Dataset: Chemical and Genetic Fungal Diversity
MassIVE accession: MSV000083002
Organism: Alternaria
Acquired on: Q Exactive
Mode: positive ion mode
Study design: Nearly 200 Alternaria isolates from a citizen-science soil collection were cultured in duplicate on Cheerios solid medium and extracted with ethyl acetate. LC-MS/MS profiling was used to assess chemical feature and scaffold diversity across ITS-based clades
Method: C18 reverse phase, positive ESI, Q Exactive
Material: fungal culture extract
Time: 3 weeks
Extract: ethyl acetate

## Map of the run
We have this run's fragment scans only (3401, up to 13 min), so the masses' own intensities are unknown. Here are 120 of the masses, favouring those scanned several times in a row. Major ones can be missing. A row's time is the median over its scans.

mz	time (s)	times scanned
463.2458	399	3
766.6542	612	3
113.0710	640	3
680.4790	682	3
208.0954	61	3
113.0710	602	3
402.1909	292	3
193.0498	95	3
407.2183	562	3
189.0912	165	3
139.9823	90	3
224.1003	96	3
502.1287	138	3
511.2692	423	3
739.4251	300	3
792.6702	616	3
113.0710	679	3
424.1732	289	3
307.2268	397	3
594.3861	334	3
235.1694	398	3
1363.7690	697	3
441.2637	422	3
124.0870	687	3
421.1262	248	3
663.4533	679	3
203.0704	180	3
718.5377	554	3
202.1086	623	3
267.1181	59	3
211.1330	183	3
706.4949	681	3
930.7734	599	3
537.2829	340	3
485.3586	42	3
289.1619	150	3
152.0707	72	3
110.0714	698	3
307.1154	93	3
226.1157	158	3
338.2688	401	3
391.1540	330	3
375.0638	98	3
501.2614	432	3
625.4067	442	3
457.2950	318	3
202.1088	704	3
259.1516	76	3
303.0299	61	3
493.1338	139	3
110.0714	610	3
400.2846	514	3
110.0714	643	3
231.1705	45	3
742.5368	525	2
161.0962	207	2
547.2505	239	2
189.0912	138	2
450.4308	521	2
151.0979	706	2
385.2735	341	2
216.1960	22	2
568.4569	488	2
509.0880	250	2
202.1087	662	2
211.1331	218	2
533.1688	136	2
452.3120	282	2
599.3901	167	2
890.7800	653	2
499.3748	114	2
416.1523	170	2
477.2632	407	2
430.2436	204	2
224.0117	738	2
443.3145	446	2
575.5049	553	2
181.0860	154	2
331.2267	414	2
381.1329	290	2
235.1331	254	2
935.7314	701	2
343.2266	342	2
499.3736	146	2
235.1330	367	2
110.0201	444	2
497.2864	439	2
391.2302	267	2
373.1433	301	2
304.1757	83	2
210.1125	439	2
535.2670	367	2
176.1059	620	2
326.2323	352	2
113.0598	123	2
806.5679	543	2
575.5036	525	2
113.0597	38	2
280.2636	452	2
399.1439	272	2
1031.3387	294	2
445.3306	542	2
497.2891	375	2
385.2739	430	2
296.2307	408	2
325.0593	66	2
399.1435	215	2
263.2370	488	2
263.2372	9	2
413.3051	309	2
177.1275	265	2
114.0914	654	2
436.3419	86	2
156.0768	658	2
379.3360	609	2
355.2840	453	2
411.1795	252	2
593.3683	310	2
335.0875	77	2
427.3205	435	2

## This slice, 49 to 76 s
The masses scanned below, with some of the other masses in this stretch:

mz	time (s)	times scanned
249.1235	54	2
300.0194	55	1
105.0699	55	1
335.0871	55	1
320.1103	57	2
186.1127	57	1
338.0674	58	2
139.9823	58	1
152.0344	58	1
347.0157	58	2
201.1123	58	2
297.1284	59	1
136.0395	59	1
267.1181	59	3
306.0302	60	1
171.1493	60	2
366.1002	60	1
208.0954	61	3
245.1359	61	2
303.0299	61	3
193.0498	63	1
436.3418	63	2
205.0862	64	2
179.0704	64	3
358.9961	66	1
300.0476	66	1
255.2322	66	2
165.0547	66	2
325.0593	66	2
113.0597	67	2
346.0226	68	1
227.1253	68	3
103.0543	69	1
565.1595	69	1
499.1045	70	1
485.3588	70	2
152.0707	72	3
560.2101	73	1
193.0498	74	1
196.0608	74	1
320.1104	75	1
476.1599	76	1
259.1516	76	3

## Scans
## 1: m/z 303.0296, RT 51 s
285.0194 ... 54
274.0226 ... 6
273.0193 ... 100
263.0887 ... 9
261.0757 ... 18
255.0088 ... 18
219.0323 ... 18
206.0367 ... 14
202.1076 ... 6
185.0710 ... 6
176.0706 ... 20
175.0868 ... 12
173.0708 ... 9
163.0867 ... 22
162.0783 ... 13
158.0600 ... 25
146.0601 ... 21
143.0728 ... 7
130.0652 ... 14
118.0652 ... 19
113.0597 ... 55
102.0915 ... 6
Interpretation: Ion C12H13Cl2N2O3+, likely [M+H]+ of C12H12Cl2N2O3; structure open.
Peaks: 113.0597 C6H9O2+; 118.0652 C8H8N+; 130.0652 C9H8N+; 146.0601 C9H8NO+; 158.0600 C10H8NO+; 162.0783 C9H10N2O+•; 163.0867 C9H11N2O+; 173.0708 C10H9N2O+; 175.0868 C10H11N2O+; 176.0706 C10H10NO2+; 185.0710 C11H9N2O+; 206.0367 C11H9ClNO+; 219.0323 C11H8ClN2O+; 255.0088 C11H9Cl2N2O+; 273.0193 C11H11Cl2N2O2+; 285.0194 C12H11Cl2N2O2+

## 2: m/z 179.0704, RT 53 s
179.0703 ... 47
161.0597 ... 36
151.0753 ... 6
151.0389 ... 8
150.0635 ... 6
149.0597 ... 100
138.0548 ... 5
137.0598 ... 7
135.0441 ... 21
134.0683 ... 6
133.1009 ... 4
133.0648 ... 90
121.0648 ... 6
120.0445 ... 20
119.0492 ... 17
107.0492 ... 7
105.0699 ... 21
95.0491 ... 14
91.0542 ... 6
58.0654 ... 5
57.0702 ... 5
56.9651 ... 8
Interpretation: Ion C10H11O3+, likely [M+H]+ of C10H10O3; structure open.
Peaks: 91.0542 C7H7+; 95.0491 C6H7O+; 105.0699 C8H9+; 107.0492 C7H7O+; 119.0492 C8H7O+; 121.0648 C8H9O+; 133.0648 C9H9O+; 135.0441 C8H7O2+; 137.0598 C8H9O2+; 149.0597 C9H9O2+; 151.0389 C8H7O3+; 151.0753 C9H11O2+; 161.0597 C10H9O2+; 179.0703 C10H11O3+ (precursor)

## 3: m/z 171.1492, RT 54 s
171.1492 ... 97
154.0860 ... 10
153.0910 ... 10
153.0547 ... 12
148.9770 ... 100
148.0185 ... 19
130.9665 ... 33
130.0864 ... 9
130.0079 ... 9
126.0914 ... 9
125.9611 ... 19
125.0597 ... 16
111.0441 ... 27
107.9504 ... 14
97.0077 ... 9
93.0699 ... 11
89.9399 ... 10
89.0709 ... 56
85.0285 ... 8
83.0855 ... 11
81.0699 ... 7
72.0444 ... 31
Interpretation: Best ion formula, uncertain: C9H19N2O+. Some main peaks are unassigned, so the spectrum may be mixed.

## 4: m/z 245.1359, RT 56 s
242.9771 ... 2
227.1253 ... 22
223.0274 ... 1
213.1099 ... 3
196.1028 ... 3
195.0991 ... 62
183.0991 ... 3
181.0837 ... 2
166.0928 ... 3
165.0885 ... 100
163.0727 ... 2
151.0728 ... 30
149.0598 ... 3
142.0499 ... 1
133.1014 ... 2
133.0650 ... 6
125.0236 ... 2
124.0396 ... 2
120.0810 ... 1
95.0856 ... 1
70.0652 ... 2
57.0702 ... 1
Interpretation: Best ion formula, uncertain: C8H17N6O3+.
Peaks: 165.0885 C6H9N6+; 195.0991 C7H11N6O+; 227.1253 C8H15N6O2+

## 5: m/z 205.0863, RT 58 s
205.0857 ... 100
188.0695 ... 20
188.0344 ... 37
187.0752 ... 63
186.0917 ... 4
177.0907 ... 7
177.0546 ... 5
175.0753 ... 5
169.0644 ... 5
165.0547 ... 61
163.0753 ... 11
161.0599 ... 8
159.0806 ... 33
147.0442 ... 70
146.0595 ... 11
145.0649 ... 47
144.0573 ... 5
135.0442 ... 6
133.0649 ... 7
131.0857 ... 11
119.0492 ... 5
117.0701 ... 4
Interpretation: Ion C12H13O3+, likely [M+H]+ of C12H12O3; structure open.
Peaks: 117.0701 C9H9+; 119.0492 C8H7O+; 131.0857 C10H11+; 133.0649 C9H9O+; 135.0442 C8H7O2+; 145.0649 C10H9O+; 147.0442 C9H7O2+; 159.0806 C11H11O+; 161.0599 C10H9O2+; 163.0753 C10H11O2+; 165.0547 C9H9O3+; 169.0644 C12H9O+; 175.0753 C11H11O2+; 177.0546 C10H9O3+; 177.0907 C11H13O2+; 187.0752 C12H11O2+; 205.0857 C12H13O3+ (precursor)

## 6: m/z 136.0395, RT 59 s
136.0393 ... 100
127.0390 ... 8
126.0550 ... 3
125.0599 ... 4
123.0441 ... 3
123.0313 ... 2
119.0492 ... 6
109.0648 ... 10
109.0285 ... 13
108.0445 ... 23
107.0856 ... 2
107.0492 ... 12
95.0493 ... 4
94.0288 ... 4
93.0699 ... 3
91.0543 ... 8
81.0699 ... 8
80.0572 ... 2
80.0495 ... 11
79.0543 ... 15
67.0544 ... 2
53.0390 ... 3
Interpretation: The ion is C7H6NO2+.

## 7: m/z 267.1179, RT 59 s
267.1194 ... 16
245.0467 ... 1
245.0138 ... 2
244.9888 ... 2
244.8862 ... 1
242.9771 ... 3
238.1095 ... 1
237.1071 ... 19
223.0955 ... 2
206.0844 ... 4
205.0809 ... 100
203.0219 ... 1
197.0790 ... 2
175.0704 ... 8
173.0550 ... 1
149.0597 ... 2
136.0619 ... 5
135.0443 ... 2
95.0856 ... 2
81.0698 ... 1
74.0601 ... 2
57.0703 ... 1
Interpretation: Ion C8H16N6NaO3+, likely [M+Na]+ of C8H16N6O3; structure open.
Peaks: 136.0619 C5H6N5+; 205.0809 C6H10N6NaO+; 237.1071 C7H14N6NaO2+; 267.1194 C8H16N6NaO3+ (precursor)
Ranked candidates for C8H16N6O3 [M+Na]+: COCN(COC)c1nc(N)nc(NCO)n1 47%; COCNc1nc(NCO)nc(NCOC)n1 10%; COCNc1nc(N)nc(N(CO)COC)n1 5%; none of these 38%

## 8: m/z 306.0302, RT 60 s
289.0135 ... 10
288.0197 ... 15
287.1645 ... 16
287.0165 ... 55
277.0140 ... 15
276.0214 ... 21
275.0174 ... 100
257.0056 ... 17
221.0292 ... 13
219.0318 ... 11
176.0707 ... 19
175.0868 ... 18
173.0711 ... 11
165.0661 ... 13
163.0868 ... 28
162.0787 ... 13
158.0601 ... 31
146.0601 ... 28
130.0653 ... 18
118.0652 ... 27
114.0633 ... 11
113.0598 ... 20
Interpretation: No formula scored well. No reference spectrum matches.

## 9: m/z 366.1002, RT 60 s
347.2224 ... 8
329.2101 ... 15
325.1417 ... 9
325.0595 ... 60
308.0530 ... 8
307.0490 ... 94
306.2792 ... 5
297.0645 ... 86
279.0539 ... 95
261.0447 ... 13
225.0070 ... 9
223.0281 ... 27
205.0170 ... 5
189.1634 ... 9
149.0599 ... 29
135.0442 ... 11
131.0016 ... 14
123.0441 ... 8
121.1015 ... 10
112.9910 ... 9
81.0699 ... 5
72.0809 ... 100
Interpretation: Reads as metal adduct ion.

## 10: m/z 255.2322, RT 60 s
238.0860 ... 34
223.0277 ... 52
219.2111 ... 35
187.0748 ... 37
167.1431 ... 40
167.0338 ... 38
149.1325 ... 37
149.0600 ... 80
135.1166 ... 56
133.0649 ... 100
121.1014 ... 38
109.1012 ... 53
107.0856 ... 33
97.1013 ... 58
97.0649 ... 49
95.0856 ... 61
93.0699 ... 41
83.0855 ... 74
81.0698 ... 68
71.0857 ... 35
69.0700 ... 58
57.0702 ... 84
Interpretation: The ion is C16H31O2+.
Peaks: 57.0702 C4H9+; 69.0700 C5H9+; 71.0857 C5H11+; 81.0698 C6H9+; 83.0855 C6H11+; 93.0699 C7H9+; 95.0856 C7H11+; 97.0649 C6H9O+; 97.1013 C7H13+; 107.0856 C8H11+; 109.1012 C8H13+; 121.1014 C9H13+; 135.1166 C10H15+; 167.1431 C11H19O+; 219.2111 C16H27+

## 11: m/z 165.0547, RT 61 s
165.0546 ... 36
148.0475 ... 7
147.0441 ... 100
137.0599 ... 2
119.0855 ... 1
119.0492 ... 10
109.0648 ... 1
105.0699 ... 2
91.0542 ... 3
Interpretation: The ion is C9H9O3+. Class: Cinnamic acids and derivatives.
Peaks: 119.0492 C8H7O+; 147.0441 C9H7O2+; 165.0546 C9H9O3+ (precursor)

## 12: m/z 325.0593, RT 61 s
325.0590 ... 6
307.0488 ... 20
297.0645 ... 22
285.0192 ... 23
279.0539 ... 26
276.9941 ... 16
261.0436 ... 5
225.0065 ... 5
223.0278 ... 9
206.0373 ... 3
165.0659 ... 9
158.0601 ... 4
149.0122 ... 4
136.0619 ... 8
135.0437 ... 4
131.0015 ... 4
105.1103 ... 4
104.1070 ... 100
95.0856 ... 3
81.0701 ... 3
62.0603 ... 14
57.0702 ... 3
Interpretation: Reads as metal adduct ion.

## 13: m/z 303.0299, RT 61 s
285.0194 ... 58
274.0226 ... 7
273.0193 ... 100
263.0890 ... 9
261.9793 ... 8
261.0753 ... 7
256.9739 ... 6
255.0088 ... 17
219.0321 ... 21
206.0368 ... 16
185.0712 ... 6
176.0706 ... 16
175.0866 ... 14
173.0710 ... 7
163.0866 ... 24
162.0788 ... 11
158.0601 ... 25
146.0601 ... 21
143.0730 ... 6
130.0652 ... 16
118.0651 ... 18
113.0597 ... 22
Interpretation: Ion C12H13Cl2N2O3+, likely [M+H]+ of C12H12Cl2N2O3; structure open.
Peaks: 113.0597 C6H9O2+; 118.0651 C8H8N+; 130.0652 C9H8N+; 146.0601 C9H8NO+; 158.0601 C10H8NO+; 162.0788 C9H10N2O+•; 163.0866 C9H11N2O+; 173.0710 C10H9N2O+; 175.0866 C10H11N2O+; 176.0706 C10H10NO2+; 185.0712 C11H9N2O+; 206.0368 C11H9ClNO+; 219.0321 C11H8ClN2O+; 255.0088 C11H9Cl2N2O+; 273.0193 C11H11Cl2N2O2+; 285.0194 C12H11Cl2N2O2+

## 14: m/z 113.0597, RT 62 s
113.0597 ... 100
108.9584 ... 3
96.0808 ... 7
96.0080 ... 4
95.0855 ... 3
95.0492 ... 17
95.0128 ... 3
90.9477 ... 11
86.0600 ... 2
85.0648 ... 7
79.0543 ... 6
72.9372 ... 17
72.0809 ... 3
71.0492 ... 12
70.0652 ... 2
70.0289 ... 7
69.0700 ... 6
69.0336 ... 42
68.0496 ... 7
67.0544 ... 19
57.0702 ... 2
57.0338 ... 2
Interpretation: The ion is C6H9O2+.
Peaks: 57.0338 C3H5O+; 57.0702 C4H9+; 67.0544 C5H7+; 69.0336 C4H5O+; 69.0700 C5H9+; 71.0492 C4H7O+; 85.0648 C5H9O+; 95.0492 C6H7O+; 113.0597 C6H9O2+ (precursor)
Ranked candidates for C6H10O3 [M+H-H2O]+: (Hydroxyethyl)methacrylate, C=C(C)C(=O)OCCO 14%; none of these 86%

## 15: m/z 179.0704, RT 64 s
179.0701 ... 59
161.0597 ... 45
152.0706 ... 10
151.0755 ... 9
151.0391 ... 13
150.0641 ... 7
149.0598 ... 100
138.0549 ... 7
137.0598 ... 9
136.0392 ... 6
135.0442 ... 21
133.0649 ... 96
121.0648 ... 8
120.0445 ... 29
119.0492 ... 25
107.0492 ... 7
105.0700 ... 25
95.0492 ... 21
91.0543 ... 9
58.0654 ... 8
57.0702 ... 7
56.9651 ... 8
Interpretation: Ion C10H11O3+, likely [M+H]+ of C10H10O3; structure open.
Peaks: 91.0543 C7H7+; 95.0492 C6H7O+; 105.0700 C8H9+; 107.0492 C7H7O+; 119.0492 C8H7O+; 121.0648 C8H9O+; 133.0649 C9H9O+; 135.0442 C8H7O2+; 137.0598 C8H9O2+; 149.0598 C9H9O2+; 151.0391 C8H7O3+; 151.0755 C9H11O2+; 161.0597 C10H9O2+; 179.0701 C10H11O3+ (precursor)

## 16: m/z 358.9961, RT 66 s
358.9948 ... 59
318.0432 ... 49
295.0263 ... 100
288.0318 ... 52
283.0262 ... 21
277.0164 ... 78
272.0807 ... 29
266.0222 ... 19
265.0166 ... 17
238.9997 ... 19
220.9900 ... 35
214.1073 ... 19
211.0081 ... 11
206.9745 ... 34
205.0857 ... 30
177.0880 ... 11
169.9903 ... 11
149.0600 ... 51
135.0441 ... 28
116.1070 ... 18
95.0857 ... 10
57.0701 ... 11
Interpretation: Best ion formula, uncertain: C12H14Cl2KN2O4+. This ion alone may not settle the call.

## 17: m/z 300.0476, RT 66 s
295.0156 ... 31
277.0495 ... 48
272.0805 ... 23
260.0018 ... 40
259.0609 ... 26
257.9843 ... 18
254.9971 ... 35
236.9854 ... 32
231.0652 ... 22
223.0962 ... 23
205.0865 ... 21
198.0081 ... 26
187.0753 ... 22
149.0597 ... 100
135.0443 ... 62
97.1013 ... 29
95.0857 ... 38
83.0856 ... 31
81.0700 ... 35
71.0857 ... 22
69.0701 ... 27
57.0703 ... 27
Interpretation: Low-mass fragments fit 97.1013 C7H13+, 95.0857 C7H11+, 83.0856 C6H11+, 81.0700 C6H9+, 71.0857 C5H11+, 69.0701 C5H9+, 57.0703 C4H9+. No formula scored well. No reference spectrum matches.

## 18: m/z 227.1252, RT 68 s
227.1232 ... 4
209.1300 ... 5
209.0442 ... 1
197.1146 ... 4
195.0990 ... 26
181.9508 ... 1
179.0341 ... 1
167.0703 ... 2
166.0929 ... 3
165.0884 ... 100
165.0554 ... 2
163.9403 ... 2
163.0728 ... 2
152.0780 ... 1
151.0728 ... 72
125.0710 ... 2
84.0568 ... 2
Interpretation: Losses from the precursor: CH4O to 195.0990. No formula scored well. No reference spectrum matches.

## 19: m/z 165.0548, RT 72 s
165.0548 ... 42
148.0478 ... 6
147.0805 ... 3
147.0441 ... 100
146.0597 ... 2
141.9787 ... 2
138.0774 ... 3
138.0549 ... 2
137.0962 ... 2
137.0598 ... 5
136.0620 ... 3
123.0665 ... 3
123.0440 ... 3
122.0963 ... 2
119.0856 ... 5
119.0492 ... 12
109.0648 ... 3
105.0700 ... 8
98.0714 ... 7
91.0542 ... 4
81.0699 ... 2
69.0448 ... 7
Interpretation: The ion is C9H9O3+. Class: Cinnamic acids and derivatives.
Peaks: 91.0542 C7H7+; 119.0492 C8H7O+; 137.0598 C8H9O2+; 147.0441 C9H7O2+; 165.0548 C9H9O3+ (precursor)

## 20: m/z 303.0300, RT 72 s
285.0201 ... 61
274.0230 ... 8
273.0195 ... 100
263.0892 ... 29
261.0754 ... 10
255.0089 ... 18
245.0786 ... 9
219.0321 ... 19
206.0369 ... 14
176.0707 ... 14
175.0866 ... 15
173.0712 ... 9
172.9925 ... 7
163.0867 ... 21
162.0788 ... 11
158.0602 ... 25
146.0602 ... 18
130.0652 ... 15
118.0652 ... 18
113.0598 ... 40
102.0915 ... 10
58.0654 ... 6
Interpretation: Ion C12H13Cl2N2O3+, likely [M+H]+ of C12H12Cl2N2O3; structure open.
Peaks: 58.0654 C3H8N+; 113.0598 C6H9O2+; 118.0652 C8H8N+; 130.0652 C9H8N+; 146.0602 C9H8NO+; 158.0602 C10H8NO+; 162.0788 C9H10N2O+•; 163.0867 C9H11N2O+; 172.9925 C8H7Cl2+; 173.0712 C10H9N2O+; 175.0866 C10H11N2O+; 176.0707 C10H10NO2+; 206.0369 C11H9ClNO+; 219.0321 C11H8ClN2O+; 255.0089 C11H9Cl2N2O+; 273.0195 C11H11Cl2N2O2+; 285.0201 C12H11Cl2N2O2+

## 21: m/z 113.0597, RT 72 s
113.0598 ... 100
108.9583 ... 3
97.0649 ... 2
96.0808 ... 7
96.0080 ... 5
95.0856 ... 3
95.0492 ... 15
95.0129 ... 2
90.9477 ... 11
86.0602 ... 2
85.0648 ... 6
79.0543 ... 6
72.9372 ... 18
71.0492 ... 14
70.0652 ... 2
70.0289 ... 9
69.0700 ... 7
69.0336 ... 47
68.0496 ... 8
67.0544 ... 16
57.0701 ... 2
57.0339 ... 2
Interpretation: The ion is C6H9O2+.
Peaks: 57.0339 C3H5O+; 67.0544 C5H7+; 69.0336 C4H5O+; 69.0700 C5H9+; 71.0492 C4H7O+; 85.0648 C5H9O+; 95.0492 C6H7O+; 113.0598 C6H9O2+ (precursor)
Ranked candidates for C6H10O3 [M+H-H2O]+: (Hydroxyethyl)methacrylate, C=C(C)C(=O)OCCO 14%; none of these 86%

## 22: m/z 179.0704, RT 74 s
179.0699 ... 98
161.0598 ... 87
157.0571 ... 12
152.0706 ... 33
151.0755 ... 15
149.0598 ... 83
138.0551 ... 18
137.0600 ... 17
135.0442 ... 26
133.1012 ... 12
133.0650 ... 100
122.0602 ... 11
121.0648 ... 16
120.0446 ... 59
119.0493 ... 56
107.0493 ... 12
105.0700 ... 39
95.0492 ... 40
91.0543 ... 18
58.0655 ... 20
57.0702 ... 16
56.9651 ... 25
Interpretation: Ion C10H11O3+, likely [M+H]+ of C10H10O3; structure open.
Peaks: 91.0543 C7H7+; 95.0492 C6H7O+; 105.0700 C8H9+; 107.0493 C7H7O+; 119.0493 C8H7O+; 121.0648 C8H9O+; 133.0650 C9H9O+; 135.0442 C8H7O2+; 137.0600 C8H9O2+; 149.0598 C9H9O2+; 151.0755 C9H11O2+; 161.0598 C10H9O2+; 179.0699 C10H11O3+ (precursor)

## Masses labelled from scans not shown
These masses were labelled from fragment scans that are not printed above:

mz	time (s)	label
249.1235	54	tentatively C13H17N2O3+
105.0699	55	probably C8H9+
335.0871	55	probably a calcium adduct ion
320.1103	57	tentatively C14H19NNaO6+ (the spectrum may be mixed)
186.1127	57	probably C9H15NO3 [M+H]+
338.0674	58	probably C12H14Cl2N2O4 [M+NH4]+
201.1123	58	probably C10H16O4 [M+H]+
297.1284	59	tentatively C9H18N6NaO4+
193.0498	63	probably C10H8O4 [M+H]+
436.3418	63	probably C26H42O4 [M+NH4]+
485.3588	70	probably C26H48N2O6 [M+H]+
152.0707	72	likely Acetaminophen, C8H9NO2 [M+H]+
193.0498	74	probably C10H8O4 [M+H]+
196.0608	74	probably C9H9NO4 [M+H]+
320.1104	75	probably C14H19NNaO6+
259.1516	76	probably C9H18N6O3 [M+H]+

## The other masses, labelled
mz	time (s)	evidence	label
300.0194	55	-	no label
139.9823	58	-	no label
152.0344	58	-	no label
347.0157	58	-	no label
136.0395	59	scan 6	probably C7H6NO2+
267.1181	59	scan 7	probably C8H16N6O3 [M+Na]+
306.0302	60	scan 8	no label
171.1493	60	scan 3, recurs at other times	tentatively C9H19N2O+ (the spectrum may be mixed) (perhaps background, or a peak's tail)
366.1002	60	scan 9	probably a metal adduct ion
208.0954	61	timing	probably [M+Na]+ of the molecule that gives 186.1127 (C9H15NO3)
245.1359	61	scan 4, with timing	probably [M+H]+ of the molecule that gives 267.1181 (C8H16N6O3)
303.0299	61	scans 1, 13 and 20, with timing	probably [M+H-H2O]+ of the molecule that gives 338.0674 (C12H14Cl2N2O4)
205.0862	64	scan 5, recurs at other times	probably C12H12O3 [M+H]+ (perhaps background, or a peak's tail)
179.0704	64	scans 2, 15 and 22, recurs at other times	probably C10H10O3 [M+H]+ (perhaps background, or a peak's tail)
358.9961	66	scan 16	tentatively C12H14Cl2KN2O4+
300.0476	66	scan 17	no label
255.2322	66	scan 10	C16H31O2+
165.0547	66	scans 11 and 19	C9H9O3+
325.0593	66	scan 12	probably a metal adduct ion
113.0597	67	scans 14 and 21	C6H9O2+
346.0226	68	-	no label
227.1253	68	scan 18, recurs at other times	no label (perhaps background, or a peak's tail)
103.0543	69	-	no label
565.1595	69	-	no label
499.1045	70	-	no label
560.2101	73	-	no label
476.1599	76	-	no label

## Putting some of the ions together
- At 57 s, 2 masses probably come from one molecule, C9H15NO3: 186.1127 [M+H]+ and 208.0954 [M+Na]+.
- At 58 s, 2 masses probably come from one molecule, C12H14Cl2N2O4: 338.0674 [M+NH4]+ and 303.0299 [M+H-H2O]+.
- At 59 s, 2 masses probably come from one molecule, C8H16N6O3: 267.1181 [M+Na]+ and 245.1359 [M+H]+.